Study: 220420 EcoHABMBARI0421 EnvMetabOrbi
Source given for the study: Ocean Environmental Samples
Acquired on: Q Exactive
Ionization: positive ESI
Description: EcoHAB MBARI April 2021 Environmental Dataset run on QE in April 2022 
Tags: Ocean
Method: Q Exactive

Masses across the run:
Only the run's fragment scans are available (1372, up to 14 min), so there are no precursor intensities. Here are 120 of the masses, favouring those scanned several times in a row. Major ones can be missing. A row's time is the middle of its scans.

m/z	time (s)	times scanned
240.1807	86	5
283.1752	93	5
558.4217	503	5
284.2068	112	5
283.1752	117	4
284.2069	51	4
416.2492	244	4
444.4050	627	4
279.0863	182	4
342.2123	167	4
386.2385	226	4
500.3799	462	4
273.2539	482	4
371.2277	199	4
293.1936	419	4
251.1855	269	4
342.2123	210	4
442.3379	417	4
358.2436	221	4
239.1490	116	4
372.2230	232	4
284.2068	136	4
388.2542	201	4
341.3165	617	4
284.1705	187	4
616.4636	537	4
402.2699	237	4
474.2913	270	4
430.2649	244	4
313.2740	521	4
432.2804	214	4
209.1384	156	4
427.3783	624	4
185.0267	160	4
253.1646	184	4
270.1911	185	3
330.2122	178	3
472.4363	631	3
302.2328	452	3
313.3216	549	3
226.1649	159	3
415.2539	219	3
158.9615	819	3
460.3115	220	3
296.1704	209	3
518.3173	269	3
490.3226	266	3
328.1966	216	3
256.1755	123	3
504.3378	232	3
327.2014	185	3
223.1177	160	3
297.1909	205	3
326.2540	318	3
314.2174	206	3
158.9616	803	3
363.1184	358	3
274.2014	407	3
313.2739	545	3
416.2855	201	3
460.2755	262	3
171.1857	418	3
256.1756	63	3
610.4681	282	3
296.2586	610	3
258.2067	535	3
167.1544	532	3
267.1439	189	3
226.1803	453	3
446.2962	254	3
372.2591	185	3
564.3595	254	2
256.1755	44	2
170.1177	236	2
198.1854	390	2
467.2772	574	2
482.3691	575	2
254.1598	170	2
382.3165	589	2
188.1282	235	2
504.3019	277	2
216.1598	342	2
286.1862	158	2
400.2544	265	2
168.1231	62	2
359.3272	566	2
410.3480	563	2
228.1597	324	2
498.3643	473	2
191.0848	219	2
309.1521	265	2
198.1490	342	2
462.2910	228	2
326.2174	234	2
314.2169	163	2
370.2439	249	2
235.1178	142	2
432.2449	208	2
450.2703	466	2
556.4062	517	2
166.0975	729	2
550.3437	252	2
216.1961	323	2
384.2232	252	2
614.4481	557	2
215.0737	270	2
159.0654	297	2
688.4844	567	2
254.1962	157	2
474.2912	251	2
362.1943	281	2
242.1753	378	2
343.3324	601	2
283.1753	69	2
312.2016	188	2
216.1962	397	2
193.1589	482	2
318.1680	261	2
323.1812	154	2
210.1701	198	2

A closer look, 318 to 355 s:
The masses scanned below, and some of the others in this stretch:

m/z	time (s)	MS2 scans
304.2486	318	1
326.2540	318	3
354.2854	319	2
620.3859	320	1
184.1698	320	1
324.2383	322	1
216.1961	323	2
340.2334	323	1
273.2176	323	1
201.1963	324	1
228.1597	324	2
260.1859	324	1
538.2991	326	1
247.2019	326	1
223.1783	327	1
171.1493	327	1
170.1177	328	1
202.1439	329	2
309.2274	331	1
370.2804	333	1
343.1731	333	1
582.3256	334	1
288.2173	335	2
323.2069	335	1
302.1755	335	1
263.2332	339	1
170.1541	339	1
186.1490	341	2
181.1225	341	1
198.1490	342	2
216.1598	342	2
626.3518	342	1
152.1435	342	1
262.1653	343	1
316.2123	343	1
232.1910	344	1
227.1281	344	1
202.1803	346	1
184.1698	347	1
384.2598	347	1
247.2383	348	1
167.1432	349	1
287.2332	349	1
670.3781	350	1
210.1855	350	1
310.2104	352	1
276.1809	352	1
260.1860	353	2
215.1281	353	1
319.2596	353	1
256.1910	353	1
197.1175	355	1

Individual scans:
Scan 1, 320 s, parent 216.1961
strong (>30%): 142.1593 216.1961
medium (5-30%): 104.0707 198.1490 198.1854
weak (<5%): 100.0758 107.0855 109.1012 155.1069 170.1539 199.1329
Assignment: Ion C12H26NO2+, likely [M+H]+ of C12H25NO2; structure open. Estimated probability 0.94. Class: Carboxylic acids and derivatives.
Assigned peaks: 216.1961 = C12H26NO2+ (precursor); 198.1854 = C12H24NO+ (H2O lost); 142.1593 = C9H20N+ (C3H6O2 lost); 104.0707 = C4H10NO2+ (C8H16 lost); 100.0758 = C5H10NO+ (C7H16O lost)

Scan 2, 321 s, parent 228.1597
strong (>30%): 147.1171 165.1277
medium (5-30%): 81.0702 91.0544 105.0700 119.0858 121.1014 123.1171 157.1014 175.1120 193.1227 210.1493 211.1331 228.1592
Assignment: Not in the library, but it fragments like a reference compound (NC(CCCCCC(=O)O)CCCCC(=O)O) offset by -18.0106 = -H2O. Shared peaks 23, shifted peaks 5. That gives C12H22NO3+. Most simply water lost: an anhydro form, or an in-source dehydration ion of the same compound, position undetermined. The link is tentative.
Assigned peaks: 228.1592 = C12H22NO3+ (precursor); 211.1331 = C12H19O3+ (NH3 lost); 193.1227 = C12H17O2+ (H2O + NH3 lost); 175.1120 = C12H15O+ (2 H2O + NH3 lost); 165.1277 = C11H17O+ (CH5NO2 lost); 157.1014 = C12H13+; 147.1171 = C11H15+; 123.1171 = C9H15+ (C3H7NO3 lost); 121.1014 = C9H13+ (C3H9NO3 lost); 119.0858 = C9H11+; 105.0700 = C8H9+; 91.0544 = C7H7+; 81.0702 = C6H9+ (C6H13NO3 lost)

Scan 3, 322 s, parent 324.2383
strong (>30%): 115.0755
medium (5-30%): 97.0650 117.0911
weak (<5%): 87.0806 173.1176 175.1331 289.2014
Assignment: Ion C15H34NO6+, likely [M+NH4]+ of C15H30O6; structure open. Estimated probability 0.99.
Assigned peaks: 175.1331 = C9H19O3+ (C6H15NO3 lost); 173.1176 = C9H17O3+; 117.0911 = C6H13O2+; 115.0755 = C6H11O2+; 97.0650 = C6H9O+

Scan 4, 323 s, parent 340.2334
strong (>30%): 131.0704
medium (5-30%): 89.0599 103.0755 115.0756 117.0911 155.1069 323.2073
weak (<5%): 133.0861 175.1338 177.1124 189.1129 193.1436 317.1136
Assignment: Ion C15H34NO7+, likely [M+NH4]+ of C15H30O7; structure open. Estimated probability 0.98.
Chance of each structure for C15H30O7 [M+NH4]+: CC(O)COC(C)COC(C)COC(C)COC(C)C(=O)O (in silico) 0.16; other 0.84
Assigned peaks: 323.2073 = C15H31O7+ (NH3 lost); 175.1338 = C9H19O3+ (C6H15NO4 lost); 155.1069 = C9H15O2+; 131.0704 = C6H11O3+; 117.0911 = C6H13O2+; 115.0756 = C6H11O2+; 103.0755 = C5H11O2+; 89.0599 = C4H9O2+

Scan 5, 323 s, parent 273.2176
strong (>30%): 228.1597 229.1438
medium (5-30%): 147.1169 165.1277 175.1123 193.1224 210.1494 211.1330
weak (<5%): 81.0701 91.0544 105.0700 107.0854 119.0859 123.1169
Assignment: Mass differences fit C2H7N to 228.1597. By mass alone: 165.1277 C11H17O+. No confident formula. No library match.

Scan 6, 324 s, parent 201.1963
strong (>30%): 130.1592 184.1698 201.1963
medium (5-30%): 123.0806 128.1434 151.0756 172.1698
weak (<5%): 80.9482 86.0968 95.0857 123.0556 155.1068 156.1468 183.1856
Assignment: Ion C11H25N2O+, likely [M+H]+ of C11H24N2O; structure open. Estimated probability 0.99. Class: Carboxylic acids and derivatives.
Chance of each structure for C11H24N2O [M+H]+: 3-amino-N-octylpropanamide, CCCCCCCCNC(=O)CCN 0.46; other 0.54
Assigned peaks: 201.1963 = C11H25N2O+ (precursor); 184.1698 = C11H22NO+ (NH3 lost); 183.1856 = C11H23N2+ (H2O lost); 172.1698 = C10H22NO+ (CH3N lost); 130.1592 = C8H20N+ (C3H5NO lost); 128.1434 = C8H18N+ (C3H7NO lost); 95.0857 = C7H11+

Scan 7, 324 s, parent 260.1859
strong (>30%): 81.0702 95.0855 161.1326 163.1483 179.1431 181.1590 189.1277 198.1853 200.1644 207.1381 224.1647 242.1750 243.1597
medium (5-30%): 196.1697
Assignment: Ion formula C13H26NO4+; adduct and structure open. Estimated probability 0.99.
Assigned peaks: 243.1597 = C13H23O4+ (NH3 lost); 242.1750 = C13H24NO3+ (H2O lost); 224.1647 = C13H22NO2+ (2 H2O lost); 207.1381 = C13H19O2+ (2 H2O + NH3 lost); 200.1644 = C11H22NO2+ (C2H4O2 lost); 198.1853 = C12H24NO+ (CH2O3 lost); 196.1697 = C12H22NO+ (CH2O2 + H2O lost); 189.1277 = C13H17O+; 181.1590 = C12H21O+ (CH5NO3 lost); 179.1431 = C12H19O+; 163.1483 = C12H19+; 161.1326 = C12H17+; 95.0855 = C7H11+ (C6H15NO4 lost); 81.0702 = C6H9+ (C7H17NO4 lost)

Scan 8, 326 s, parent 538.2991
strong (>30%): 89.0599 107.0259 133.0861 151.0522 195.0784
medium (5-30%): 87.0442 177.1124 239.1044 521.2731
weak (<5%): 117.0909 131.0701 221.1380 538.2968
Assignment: Ion C22H49ClNO11+, likely [M+NH4]+ of C22H45ClO11; structure open. Estimated probability 0.96. Class: Organooxygen compounds.
Chance of each structure for C22H45ClO11 [M+NH4]+: OCCOCCOCCOCCOCCOCCOCCOCCOCCOCCOCCCl 0.46; other 0.54
Assigned peaks: 538.2968 = C22H49ClNO11+ (precursor); 521.2731 = C22H46ClO11+ (NH3 lost); 239.1044 = C10H20ClO4+; 195.0784 = C8H16ClO3+; 177.1124 = C8H17O4+; 151.0522 = C6H12ClO2+; 133.0861 = C6H13O3+; 107.0259 = C4H8ClO+; 89.0599 = C4H9O2+; 87.0442 = C4H7O2+

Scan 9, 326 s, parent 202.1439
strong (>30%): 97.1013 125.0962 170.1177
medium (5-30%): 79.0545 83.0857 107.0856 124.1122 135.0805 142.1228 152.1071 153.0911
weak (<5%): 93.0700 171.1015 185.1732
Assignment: Ion formula C10H20NO3+; adduct and structure open. Estimated probability 1.00. Class: Fatty Acyls.
Assigned peaks: 170.1177 = C9H16NO2+ (CH4O lost); 153.0911 = C9H13O2+; 152.1071 = C9H14NO+; 142.1228 = C8H16NO+ (C2H4O2 lost); 135.0805 = C9H11O+; 125.0962 = C8H13O+ (C2H7NO2 lost); 124.1122 = C8H14N+ (C2H6O3 lost); 107.0856 = C8H11+; 97.1013 = C7H13+ (C3H7NO3 lost); 83.0857 = C6H11+ (C4H9NO3 lost); 79.0545 = C6H7+

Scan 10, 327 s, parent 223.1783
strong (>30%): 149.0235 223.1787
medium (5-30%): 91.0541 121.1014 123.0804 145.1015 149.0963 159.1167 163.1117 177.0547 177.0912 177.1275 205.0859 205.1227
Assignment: Comes out with scan 6, and together they fit one molecule, C11H24N2O, as [M+H]+ there and [M+Na]+ here. The ion is then C11H24N2NaO+.

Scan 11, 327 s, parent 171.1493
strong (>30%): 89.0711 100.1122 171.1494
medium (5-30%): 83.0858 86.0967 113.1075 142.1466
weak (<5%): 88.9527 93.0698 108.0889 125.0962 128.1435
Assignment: Ion C9H19N2O+, likely [M+H]+ of C9H18N2O; structure open. Estimated probability 0.94.
Chance of each structure for C9H18N2O [M+H]+: 1-Cyclohexyl-3-ethylurea, CCNC(=O)NC1CCCCC1 0.23; 2-amino-N-cyclohexylpropanamide, CC(N)C(=O)NC1CCCCC1 0.07; other 0.70
Assigned peaks: 171.1494 = C9H19N2O+ (precursor); 113.1075 = C6H13N2+ (C3H6O lost); 100.1122 = C6H14N+ (C3H5NO lost); 89.0711 = C3H9N2O+ (C6H10 lost); 86.0967 = C5H12N+ (C4H7NO lost); 83.0858 = C6H11+ (C3H8N2O lost)

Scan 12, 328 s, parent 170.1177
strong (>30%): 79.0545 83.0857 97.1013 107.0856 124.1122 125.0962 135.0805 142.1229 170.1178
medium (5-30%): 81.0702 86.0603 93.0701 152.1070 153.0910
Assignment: Ion formula C9H16NO2+; adduct and structure open. May be an in-source fragment. Estimated probability 1.00.
Assigned peaks: 170.1178 = C9H16NO2+ (precursor); 153.0910 = C9H13O2+ (NH3 lost); 152.1070 = C9H14NO+ (H2O lost); 142.1229 = C8H16NO+ (CO lost); 135.0805 = C9H11O+ (H2O + NH3 lost); 125.0962 = C8H13O+ (CH3NO lost); 124.1122 = C8H14N+ (CH2O2 lost); 107.0856 = C8H11+ (CH5NO2 lost); 97.1013 = C7H13+ (C2H3NO2 lost); 93.0701 = C7H9+ (C2H7NO2 lost); 86.0603 = C4H8NO+ (C5H8O lost); 83.0857 = C6H11+ (C3H5NO2 lost); 81.0702 = C6H9+ (C3H7NO2 lost); 79.0545 = C6H7+ (C3H9NO2 lost)

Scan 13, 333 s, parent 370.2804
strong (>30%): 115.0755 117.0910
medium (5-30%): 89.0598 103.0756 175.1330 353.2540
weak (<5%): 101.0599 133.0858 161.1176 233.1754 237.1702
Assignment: Ion C17H40NO7+, likely [M+NH4]+ of C17H36O7; structure open. Estimated probability 0.97. Class: Organooxygen compounds.
Assigned peaks: 353.2540 = C17H37O7+ (NH3 lost); 175.1330 = C9H19O3+; 133.0858 = C6H13O3+; 117.0910 = C6H13O2+; 115.0755 = C6H11O2+; 103.0756 = C5H11O2+; 89.0598 = C4H9O2+

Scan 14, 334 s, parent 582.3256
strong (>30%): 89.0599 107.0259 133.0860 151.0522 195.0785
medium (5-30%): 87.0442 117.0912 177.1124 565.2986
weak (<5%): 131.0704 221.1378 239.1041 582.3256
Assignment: Ion C24H53ClNO12+, likely [M+NH4]+ of C24H49ClO12; structure open. Estimated probability 0.95. Class: Organooxygen compounds.
Chance of each structure for C24H49ClO12 [M+NH4]+: OCCOCCOCCOCCOCCOCCOCCOCCOCCOCCOCCOCCCl 0.47; other 0.53
Assigned peaks: 582.3256 = C24H53ClNO12+ (precursor); 565.2986 = C24H50ClO12+ (NH3 lost); 195.0785 = C8H16ClO3+; 177.1124 = C8H17O4+; 151.0522 = C6H12ClO2+; 133.0860 = C6H13O3+; 131.0704 = C6H11O3+; 117.0912 = C6H13O2+; 107.0259 = C4H8ClO+; 89.0599 = C4H9O2+; 87.0442 = C4H7O2+

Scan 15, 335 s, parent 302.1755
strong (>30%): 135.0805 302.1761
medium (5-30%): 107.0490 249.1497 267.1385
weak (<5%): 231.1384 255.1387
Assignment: Ion formula C18H24NO3+; adduct and structure open. Estimated probability 1.00. Class: Benzene and substituted derivatives.
Assigned peaks: 302.1761 = C18H24NO3+ (precursor); 267.1385 = C18H19O2+ (H2O + NH3 lost); 249.1497 = C15H21O3+ (C3H3N lost); 135.0805 = C9H11O+ (C9H13NO2 lost); 107.0490 = C7H7O+ (C11H17NO2 lost)

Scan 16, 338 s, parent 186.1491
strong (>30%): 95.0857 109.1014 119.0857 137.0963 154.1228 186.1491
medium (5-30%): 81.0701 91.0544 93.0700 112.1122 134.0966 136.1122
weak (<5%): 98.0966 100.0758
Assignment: Ion formula C10H20NO2+; adduct and structure open. Estimated probability 1.00.
Assigned peaks: 186.1491 = C10H20NO2+ (precursor); 154.1228 = C9H16NO+ (CH4O lost); 137.0963 = C9H13O+; 136.1122 = C9H14N+; 134.0966 = C9H12N+; 119.0857 = C9H11+; 112.1122 = C7H14N+ (C3H6O2 lost); 109.1014 = C8H13+ (C2H7NO2 lost); 100.0758 = C5H10NO+ (C5H10O lost); 95.0857 = C7H11+ (C3H9NO2 lost); 93.0700 = C7H9+; 91.0544 = C7H7+; 81.0701 = C6H9+ (C4H11NO2 lost)

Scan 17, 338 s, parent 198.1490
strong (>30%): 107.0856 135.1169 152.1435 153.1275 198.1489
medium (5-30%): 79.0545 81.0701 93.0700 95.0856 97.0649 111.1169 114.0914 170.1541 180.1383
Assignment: Ion formula C11H20NO2+; adduct and structure open. Estimated probability 1.00.
Assigned peaks: 198.1489 = C11H20NO2+ (precursor); 180.1383 = C11H18NO+ (H2O lost); 170.1541 = C10H20NO+ (CO lost); 153.1275 = C10H17O+ (CH3NO lost); 152.1435 = C10H18N+ (CH2O2 lost); 135.1169 = C10H15+ (CH5NO2 lost); 114.0914 = C6H12NO+ (C5H8O lost); 111.1169 = C8H15+ (C3H5NO2 lost); 107.0856 = C8H11+ (C3H9NO2 lost); 97.0649 = C6H9O+ (C5H11NO lost); 95.0856 = C7H11+ (C4H9NO2 lost); 93.0700 = C7H9+ (C4H11NO2 lost); 81.0701 = C6H9+ (C5H11NO2 lost); 79.0545 = C6H7+ (C5H13NO2 lost)

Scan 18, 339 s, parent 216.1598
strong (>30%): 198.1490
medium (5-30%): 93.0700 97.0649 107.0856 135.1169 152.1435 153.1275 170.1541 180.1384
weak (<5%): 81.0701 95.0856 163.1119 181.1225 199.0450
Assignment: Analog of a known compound (CCCC(C)CC(CN)CC(=O)O); mass difference +27.9949, +CO. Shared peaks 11, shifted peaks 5. Formula C11H21NO3, [M+H]+. Treat the relationship as a lead only.
Assigned peaks: 198.1490 = C11H20NO2+ (H2O lost); 181.1225 = C11H17O2+ (H2O + NH3 lost); 180.1384 = C11H18NO+ (2 H2O lost); 170.1541 = C10H20NO+ (CH2O2 lost); 163.1119 = C11H15O+ (2 H2O + NH3 lost); 153.1275 = C10H17O+ (CH5NO2 lost); 152.1435 = C10H18N+ (CH2O2 + H2O lost); 135.1169 = C10H15+; 107.0856 = C8H11+; 97.0649 = C6H9O+ (C5H13NO2 lost); 95.0856 = C7H11+ (C4H11NO3 lost); 93.0700 = C7H9+; 81.0701 = C6H9+ (C5H13NO3 lost)

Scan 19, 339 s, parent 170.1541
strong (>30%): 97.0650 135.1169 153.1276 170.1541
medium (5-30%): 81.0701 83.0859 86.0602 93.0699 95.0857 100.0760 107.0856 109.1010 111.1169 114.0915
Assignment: Ion formula C10H20NO+; adduct and structure open. Estimated probability 1.00.
Assigned peaks: 170.1541 = C10H20NO+ (precursor); 153.1276 = C10H17O+ (NH3 lost); 135.1169 = C10H15+ (H2O + NH3 lost); 114.0915 = C6H12NO+ (C4H8 lost); 111.1169 = C8H15+ (C2H5NO lost); 109.1010 = C8H13+ (C2H7NO lost); 107.0856 = C8H11+; 100.0760 = C5H10NO+ (C5H10 lost); 97.0650 = C6H9O+ (C4H11N lost); 95.0857 = C7H11+ (C3H9NO lost); 93.0699 = C7H9+; 86.0602 = C4H8NO+ (C6H12 lost); 83.0859 = C6H11+ (C4H9NO lost); 81.0701 = C6H9+ (C4H11NO lost)

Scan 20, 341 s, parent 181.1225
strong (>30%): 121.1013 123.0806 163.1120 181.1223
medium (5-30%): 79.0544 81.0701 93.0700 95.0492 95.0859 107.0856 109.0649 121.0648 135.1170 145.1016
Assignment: Ion formula C11H17O2+; adduct and structure open. Estimated probability 1.00.
Assigned peaks: 181.1223 = C11H17O2+ (precursor); 163.1120 = C11H15O+ (H2O lost); 145.1016 = C11H13+ (2 H2O lost); 135.1170 = C10H15+ (CH2O2 lost); 123.0806 = C8H11O+ (C3H6O lost); 121.1013 = C9H13+ (C2H4O2 lost); 121.0648 = C8H9O+ (C3H8O lost); 109.0649 = C7H9O+ (C4H8O lost); 107.0856 = C8H11+ (C3H6O2 lost); 95.0859 = C7H11+ (C4H6O2 lost); 95.0492 = C6H7O+ (C5H10O lost); 93.0700 = C7H9+ (C4H8O2 lost); 81.0701 = C6H9+ (C5H8O2 lost); 79.0544 = C6H7+ (C5H10O2 lost)

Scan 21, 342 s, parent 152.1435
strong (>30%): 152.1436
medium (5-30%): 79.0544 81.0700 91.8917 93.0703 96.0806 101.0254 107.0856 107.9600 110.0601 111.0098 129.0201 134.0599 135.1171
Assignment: Ion formula C10H18N+; adduct and structure open. May be an in-source fragment.

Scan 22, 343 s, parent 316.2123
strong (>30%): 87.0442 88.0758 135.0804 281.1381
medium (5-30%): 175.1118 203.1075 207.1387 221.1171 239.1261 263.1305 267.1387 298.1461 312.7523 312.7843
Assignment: Tentative composition C16H30NO5+. Estimated probability 0.59.
Assigned peaks: 221.1171 = C13H17O3+; 207.1387 = C13H19O2+; 203.1075 = C13H15O2+; 135.0804 = C9H11O+; 88.0758 = C4H10NO+; 87.0442 = C4H7O2+

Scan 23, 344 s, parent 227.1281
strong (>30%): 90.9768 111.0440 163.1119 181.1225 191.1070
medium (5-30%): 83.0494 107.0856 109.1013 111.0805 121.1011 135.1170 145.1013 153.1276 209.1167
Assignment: Ion formula C12H19O4+; adduct and structure open. May be an in-source fragment. Estimated probability 1.00.
Assigned peaks: 209.1167 = C12H17O3+ (H2O lost); 191.1070 = C12H15O2+ (2 H2O lost); 181.1225 = C11H17O2+ (CH2O2 lost); 163.1119 = C11H15O+ (CH2O2 + H2O lost); 153.1276 = C10H17O+ (C2H2O3 lost); 145.1013 = C11H13+; 135.1170 = C10H15+ (C2H4O4 lost); 121.1011 = C9H13+ (C3H6O4 lost); 111.0805 = C7H11O+ (C5H8O3 lost); 111.0440 = C6H7O2+ (C6H12O2 lost); 109.1013 = C8H13+ (C4H6O4 lost); 107.0856 = C8H11+ (C4H8O4 lost); 83.0494 = C5H7O+ (C7H12O3 lost)

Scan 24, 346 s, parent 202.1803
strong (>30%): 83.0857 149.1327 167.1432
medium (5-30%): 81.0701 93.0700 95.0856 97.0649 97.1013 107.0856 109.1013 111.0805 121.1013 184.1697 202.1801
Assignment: Ion formula C11H24NO2+; adduct and structure open. Estimated probability 1.00.
Assigned peaks: 202.1801 = C11H24NO2+ (precursor); 184.1697 = C11H22NO+ (H2O lost); 167.1432 = C11H19O+ (H2O + NH3 lost); 149.1327 = C11H17+ (2 H2O + NH3 lost); 121.1013 = C9H13+; 111.0805 = C7H11O+; 109.1013 = C8H13+; 107.0856 = C8H11+; 97.1013 = C7H13+ (C4H11NO2 lost); 97.0649 = C6H9O+; 95.0856 = C7H11+; 93.0700 = C7H9+; 83.0857 = C6H11+ (C5H13NO2 lost); 81.0701 = C6H9+

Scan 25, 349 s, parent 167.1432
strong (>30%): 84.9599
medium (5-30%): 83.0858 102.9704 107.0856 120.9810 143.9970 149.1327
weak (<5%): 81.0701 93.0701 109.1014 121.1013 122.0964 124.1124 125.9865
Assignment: Ion formula C11H19O+; adduct and structure open. May be an in-source fragment.

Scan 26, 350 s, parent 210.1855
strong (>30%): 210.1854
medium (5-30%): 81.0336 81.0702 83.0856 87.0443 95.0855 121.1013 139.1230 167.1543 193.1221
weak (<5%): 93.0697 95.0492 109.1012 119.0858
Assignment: Tentative composition C13H24NO+. This spectrum alone may not be enough to confirm it. Estimated probability 0.84.
Assigned peaks: 210.1854 = C13H24NO+ (precursor); 121.1013 = C9H13+ (C4H11NO lost); 109.1012 = C8H13+ (C5H11NO lost); 95.0855 = C7H11+ (C6H13NO lost); 95.0492 = C6H7O+ (C7H17N lost); 93.0697 = C7H9+ (C6H15NO lost); 83.0856 = C6H11+ (C7H13NO lost); 81.0702 = C6H9+ (C7H15NO lost); 81.0336 = C5H5O+ (C8H19N lost)

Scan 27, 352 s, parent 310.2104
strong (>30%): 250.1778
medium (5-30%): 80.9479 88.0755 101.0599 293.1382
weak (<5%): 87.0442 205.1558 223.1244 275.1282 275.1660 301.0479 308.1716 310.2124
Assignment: By mass alone: 101.0599 C5H9O2+, 88.0755 C4H10NO+. No confident formula. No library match.

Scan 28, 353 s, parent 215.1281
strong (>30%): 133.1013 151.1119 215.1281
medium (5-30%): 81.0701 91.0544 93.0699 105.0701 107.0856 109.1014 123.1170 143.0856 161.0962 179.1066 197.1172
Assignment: [M+H]+ of C11H18O4. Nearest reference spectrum 2-Undecenedioic acid, O=C(O)C=CCCCCCCCC(=O)O; the fit is partial, so an isomer is as likely. (Lipids and lipid-like molecules / Fatty Acyls).
Assigned peaks: 215.1281 = C11H19O4+ (precursor); 151.1119 = C10H15O+ (CH2O2 + H2O lost); 133.1013 = C10H13+; 123.1170 = C9H15+ (C2H4O4 lost); 109.1014 = C8H13+ (C3H6O4 lost); 107.0856 = C8H11+ (C3H8O4 lost); 105.0701 = C8H9+; 93.0699 = C7H9+ (C4H10O4 lost); 91.0544 = C7H7+; 81.0701 = C6H9+ (C5H10O4 lost)

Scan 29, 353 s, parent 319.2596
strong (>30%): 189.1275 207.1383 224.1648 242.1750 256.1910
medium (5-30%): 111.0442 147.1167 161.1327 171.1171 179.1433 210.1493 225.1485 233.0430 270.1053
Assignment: By mass alone: 111.0442 C6H7O2+. Tentative formulas, best first: C16H35N2O4+, score 0.12. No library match.

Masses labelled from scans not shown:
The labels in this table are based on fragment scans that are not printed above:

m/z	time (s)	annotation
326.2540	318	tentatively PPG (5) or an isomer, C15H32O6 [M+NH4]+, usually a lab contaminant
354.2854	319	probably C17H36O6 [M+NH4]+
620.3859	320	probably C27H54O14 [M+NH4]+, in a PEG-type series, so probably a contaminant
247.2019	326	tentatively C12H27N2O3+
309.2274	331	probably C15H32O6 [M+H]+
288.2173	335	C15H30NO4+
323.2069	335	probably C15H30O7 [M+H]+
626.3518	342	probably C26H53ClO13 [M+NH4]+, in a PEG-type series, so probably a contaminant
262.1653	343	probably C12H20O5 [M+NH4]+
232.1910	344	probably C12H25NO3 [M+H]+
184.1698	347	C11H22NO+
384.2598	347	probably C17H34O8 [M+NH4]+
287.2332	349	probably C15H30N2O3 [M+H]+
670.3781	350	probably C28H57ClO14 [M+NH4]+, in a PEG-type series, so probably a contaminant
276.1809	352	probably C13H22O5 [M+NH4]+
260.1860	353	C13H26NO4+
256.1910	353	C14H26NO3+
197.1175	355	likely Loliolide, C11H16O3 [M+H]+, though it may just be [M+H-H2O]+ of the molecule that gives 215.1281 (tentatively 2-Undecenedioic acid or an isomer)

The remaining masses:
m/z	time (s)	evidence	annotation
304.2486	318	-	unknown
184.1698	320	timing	probably [M+H-NH3]+ of the molecule that gives 201.1963 (C11H24N2O)
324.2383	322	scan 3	probably C15H30O6 [M+NH4]+
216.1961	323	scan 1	probably C12H25NO2 [M+H]+
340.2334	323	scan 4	probably C15H30O7 [M+NH4]+
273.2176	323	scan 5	unknown
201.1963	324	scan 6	probably C11H24N2O [M+H]+
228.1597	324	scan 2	C12H22NO3+
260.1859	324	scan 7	C13H26NO4+
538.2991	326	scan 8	probably C22H45ClO11 [M+NH4]+, in a PEG-type series, so probably a contaminant
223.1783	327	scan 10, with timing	probably [M+Na]+ of the molecule that gives 201.1963 (C11H24N2O)
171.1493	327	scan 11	probably C9H18N2O [M+H]+
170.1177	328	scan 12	C9H16NO2+
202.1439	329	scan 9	C10H20NO3+
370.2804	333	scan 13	probably C17H36O7 [M+NH4]+
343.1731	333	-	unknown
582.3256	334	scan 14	probably C24H49ClO12 [M+NH4]+, in a PEG-type series, so probably a contaminant
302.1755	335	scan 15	C18H24NO3+
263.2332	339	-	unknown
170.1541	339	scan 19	C10H20NO+
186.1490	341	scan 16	C10H20NO2+
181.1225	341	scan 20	C11H17O2+
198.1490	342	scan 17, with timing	probably [M+H-H2O]+ of the molecule that gives 216.1598 (C11H21NO3)
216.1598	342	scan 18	probably C11H21NO3 [M+H]+
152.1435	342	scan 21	probably C10H18N+
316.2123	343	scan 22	tentatively C16H30NO5+
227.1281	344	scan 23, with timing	probably [M+H-H2O]+ of the molecule that gives 262.1653 (C12H20O5)
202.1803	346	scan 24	C11H24NO2+
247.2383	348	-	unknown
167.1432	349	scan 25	probably C11H19O+
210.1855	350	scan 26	tentatively C13H24NO+
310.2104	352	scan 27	unknown
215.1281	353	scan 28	tentatively 2-Undecenedioic acid or an isomer, C11H18O4 [M+H]+
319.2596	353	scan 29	unknown

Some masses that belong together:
- At 324 s, 3 masses probably come from one molecule, C11H24N2O: 201.1963 [M+H]+, 223.1783 [M+Na]+ and 184.1698 [M+H-NH3]+.
- At 342 s, 2 masses probably come from one molecule, C11H21NO3: 216.1598 [M+H]+ and 198.1490 [M+H-H2O]+.
- At 343 s, 2 masses probably come from one molecule, C12H20O5: 262.1653 [M+NH4]+ and 227.1281 [M+H-H2O]+.